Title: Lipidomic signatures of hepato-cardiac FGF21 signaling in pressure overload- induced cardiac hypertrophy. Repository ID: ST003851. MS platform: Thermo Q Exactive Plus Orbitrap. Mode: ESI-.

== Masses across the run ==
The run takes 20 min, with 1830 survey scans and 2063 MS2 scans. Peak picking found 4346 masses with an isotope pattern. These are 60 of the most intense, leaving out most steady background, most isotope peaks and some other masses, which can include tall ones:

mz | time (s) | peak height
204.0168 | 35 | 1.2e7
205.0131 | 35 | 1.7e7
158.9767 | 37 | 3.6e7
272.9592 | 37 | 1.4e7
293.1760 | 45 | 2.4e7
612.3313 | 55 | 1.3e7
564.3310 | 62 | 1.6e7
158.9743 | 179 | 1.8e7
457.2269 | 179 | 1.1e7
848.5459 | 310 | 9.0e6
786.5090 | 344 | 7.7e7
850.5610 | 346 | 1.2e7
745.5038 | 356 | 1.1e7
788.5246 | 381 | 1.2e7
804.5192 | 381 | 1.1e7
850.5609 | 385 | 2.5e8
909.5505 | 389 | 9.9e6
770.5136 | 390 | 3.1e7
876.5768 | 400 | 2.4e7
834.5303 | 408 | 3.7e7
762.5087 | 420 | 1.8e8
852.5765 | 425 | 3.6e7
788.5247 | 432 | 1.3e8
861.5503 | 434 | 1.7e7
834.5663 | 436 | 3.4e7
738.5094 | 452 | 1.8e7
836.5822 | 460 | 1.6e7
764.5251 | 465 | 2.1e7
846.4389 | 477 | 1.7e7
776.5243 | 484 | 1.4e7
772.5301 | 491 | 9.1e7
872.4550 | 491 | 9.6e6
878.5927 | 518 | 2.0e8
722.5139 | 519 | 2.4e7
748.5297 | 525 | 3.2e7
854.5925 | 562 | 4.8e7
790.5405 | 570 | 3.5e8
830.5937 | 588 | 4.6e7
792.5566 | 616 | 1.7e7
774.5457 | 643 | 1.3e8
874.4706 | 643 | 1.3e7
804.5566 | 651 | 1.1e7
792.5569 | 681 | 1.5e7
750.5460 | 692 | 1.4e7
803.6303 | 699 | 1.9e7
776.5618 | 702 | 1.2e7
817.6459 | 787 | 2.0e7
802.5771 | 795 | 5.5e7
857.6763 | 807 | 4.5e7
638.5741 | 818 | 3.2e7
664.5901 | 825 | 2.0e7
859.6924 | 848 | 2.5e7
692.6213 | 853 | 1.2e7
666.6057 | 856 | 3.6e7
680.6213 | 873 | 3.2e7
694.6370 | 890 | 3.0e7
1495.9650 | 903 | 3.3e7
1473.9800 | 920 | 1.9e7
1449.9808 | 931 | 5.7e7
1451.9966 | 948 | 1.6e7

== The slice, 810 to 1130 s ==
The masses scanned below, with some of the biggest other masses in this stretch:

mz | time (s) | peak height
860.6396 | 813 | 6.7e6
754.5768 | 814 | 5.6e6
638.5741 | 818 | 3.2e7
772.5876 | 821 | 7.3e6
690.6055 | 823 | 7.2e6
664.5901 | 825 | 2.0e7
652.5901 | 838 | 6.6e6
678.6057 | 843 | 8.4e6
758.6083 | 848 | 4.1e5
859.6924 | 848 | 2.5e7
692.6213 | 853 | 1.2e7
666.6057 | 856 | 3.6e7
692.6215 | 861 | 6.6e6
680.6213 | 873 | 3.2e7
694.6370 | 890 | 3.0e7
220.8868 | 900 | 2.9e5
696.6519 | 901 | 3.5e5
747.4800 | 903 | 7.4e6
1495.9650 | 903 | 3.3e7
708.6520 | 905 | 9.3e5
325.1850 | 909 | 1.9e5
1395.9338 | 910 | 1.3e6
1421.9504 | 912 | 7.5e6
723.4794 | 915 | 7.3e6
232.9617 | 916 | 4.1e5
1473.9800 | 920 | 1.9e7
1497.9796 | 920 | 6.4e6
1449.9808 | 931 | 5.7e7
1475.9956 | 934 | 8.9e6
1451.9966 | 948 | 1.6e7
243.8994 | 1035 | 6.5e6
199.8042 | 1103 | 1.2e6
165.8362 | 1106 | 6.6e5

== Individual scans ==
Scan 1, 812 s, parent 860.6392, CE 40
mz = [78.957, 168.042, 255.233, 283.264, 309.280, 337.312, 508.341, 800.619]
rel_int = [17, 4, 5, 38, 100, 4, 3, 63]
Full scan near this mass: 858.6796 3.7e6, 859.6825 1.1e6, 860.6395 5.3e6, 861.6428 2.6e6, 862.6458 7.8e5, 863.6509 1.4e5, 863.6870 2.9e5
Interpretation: Fragments are those of a phosphatidylcholine. Mass fits PC 18:0_20:1, C46H90NO8P, as [M+HCOO]-.
Peaks: 800.619 C45H87NO8P- (loss of C2H4O2) | 309.280 C20H37O2- | 283.264 C18H35O2- | 255.233 C16H31O2- | 168.042 C4H11NO4P-

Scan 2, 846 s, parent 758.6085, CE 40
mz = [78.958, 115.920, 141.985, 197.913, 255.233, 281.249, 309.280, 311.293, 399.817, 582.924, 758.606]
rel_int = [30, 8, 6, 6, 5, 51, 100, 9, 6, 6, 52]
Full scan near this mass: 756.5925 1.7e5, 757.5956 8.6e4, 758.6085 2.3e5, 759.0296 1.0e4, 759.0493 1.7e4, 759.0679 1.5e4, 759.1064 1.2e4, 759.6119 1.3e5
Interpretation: Likely formula C43H86NO7P ([M-H]-, ion C43H85NO7P-). Class: Glycerophospholipids. This scan alone may not settle the call.
Candidates for C43H86NO7P [M-H]-, with the chance of each: CCCCCCC=CCCCCCCCCCC(=O)OC(COCCCCCCCCCCCCCCCCCC)COP(=O)(O)OCCN(C)C (0.08) | something else (0.92)
Peaks: 758.606 C43H85NO7P- (precursor) | 309.280 C20H37O2- | 281.249 C18H33O2- | 255.233 C16H31O2-

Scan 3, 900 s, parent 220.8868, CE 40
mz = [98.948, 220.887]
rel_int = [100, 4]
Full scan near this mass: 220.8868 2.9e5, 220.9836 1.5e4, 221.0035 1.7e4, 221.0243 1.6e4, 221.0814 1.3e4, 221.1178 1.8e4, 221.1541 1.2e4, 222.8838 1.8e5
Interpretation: Reads as inorganic or metal-containing ion.

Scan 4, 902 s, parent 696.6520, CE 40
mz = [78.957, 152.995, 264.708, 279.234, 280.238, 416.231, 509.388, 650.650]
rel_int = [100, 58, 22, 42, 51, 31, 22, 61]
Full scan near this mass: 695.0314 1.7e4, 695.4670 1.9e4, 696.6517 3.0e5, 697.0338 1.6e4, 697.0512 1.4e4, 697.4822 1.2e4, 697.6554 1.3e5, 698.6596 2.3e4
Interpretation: The ion is C43H86NO5-. Some main peaks are unassigned, so the spectrum may be mixed.

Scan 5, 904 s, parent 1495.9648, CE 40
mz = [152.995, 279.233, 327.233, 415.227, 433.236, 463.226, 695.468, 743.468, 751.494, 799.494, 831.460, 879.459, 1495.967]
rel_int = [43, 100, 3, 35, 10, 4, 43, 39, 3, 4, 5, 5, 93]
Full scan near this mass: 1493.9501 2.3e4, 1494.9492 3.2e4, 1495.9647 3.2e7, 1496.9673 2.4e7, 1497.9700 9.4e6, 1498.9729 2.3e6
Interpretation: Likely formula C85H142O17P2 ([M-H]-, ion C85H141O17P2-).
Peaks: 1495.967 C85H141O17P2- (precursor) | 433.236 C21H38O7P- | 279.233 C18H31O2-

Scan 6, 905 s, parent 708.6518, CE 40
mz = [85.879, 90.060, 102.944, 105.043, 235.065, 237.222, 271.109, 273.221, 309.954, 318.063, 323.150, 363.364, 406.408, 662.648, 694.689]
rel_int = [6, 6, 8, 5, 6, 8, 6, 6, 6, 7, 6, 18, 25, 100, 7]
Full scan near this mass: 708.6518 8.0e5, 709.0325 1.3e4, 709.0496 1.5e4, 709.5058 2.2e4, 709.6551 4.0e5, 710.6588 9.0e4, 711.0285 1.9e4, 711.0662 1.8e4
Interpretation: The ion is C44H86NO5-.

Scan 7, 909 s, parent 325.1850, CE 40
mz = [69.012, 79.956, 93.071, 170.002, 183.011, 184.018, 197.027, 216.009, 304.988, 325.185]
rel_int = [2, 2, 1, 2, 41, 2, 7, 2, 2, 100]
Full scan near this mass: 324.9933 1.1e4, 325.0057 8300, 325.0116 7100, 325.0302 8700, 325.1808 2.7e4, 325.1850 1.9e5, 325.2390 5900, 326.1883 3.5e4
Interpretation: Tentatively 4-dodecan-6-ylbenzenesulfonic acid, CCCCCCC(CCCCC)c1ccc(S(=O)(=O)O)cc1 or a related isomer (C18H30O3S, [M-H]-). Class: Benzene and substituted derivatives.
Peaks: 325.185 C18H29O3S- (precursor) | 197.027 C9H9O3S- | 183.011 C8H7O3S-

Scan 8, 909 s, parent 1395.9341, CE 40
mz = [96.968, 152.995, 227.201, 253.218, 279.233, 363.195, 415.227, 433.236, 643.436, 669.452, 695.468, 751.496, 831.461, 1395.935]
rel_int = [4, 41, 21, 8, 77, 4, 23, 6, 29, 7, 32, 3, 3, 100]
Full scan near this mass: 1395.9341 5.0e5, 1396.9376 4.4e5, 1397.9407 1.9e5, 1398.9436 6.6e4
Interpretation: Ion formula probably C77H137O17P2-.
Peaks: 1395.935 C77H137O17P2- (precursor) | 433.236 C21H38O7P- | 415.227 C28H31O3- | 363.195 C17H32O6P- | 279.233 C18H31O2- | 253.218 C16H29O2- | 227.201 C14H27O2- | 152.995 C3H6O5P-

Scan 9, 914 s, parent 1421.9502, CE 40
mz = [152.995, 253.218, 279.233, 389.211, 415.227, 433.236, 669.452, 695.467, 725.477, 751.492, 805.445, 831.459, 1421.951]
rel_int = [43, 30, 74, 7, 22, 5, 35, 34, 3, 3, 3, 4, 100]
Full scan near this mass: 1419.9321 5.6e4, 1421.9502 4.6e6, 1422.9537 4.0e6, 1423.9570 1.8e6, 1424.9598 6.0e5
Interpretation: Likely formula C79H140O17P2 ([M-H]-, ion C79H139O17P2-).
Peaks: 1421.951 C79H139O17P2- (precursor) | 433.236 C21H38O7P- | 415.227 C28H31O3- | 389.211 C26H29O3- | 279.233 C18H31O2- | 253.218 C16H29O2-

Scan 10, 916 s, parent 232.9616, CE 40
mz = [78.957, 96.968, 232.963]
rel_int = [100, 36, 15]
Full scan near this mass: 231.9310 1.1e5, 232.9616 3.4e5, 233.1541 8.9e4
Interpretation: Reads as inorganic or metal-containing ion.

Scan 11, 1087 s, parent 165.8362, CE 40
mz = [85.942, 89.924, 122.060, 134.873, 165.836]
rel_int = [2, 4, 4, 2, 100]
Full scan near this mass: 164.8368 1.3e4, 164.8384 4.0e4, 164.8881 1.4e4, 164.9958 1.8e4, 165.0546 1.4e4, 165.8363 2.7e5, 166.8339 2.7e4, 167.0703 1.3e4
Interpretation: Reads as inorganic or metal-containing ion.

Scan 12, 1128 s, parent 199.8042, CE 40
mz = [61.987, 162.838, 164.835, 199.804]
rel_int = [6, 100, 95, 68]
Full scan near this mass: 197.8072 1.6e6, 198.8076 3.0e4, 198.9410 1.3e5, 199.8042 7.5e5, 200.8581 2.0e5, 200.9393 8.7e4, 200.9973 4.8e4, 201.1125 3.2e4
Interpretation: Reads as inorganic or metal-containing ion. This scan alone may not settle the call.

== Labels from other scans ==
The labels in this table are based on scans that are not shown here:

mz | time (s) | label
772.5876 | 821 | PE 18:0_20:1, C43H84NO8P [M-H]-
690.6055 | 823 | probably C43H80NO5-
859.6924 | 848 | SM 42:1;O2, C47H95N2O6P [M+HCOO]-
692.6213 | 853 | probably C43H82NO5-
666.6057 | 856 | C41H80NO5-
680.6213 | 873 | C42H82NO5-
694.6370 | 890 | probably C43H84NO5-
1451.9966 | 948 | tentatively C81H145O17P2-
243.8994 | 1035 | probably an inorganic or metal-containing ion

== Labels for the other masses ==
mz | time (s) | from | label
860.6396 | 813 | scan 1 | PC 18:0_20:1, C46H90NO8P [M+HCOO]-
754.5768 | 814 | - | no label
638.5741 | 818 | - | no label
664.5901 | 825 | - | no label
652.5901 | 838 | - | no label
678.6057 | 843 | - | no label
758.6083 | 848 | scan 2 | probably C43H86NO7P [M-H]-
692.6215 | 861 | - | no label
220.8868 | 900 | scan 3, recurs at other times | probably an inorganic or metal-containing ion (perhaps background, or a peak's tail)
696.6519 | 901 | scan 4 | probably C43H86NO5- (the spectrum may be mixed)
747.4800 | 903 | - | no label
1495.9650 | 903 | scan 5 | probably C85H142O17P2 [M-H]-
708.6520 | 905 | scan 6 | probably C44H86NO5-
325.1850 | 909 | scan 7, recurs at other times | tentatively 4-dodecan-6-ylbenzenesulfonic acid or an isomer, C18H30O3S [M-H]-, usually a lab contaminant (perhaps background, or a peak's tail)
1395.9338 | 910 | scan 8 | tentatively C77H137O17P2-
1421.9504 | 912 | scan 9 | probably C79H140O17P2 [M-H]-
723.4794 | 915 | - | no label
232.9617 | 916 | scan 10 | probably an inorganic or metal-containing ion
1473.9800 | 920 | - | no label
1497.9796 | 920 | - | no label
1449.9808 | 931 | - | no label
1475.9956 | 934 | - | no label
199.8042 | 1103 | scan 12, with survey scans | probably an isotope peak of 197.8072
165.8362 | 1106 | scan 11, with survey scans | probably an isotope peak of 163.8392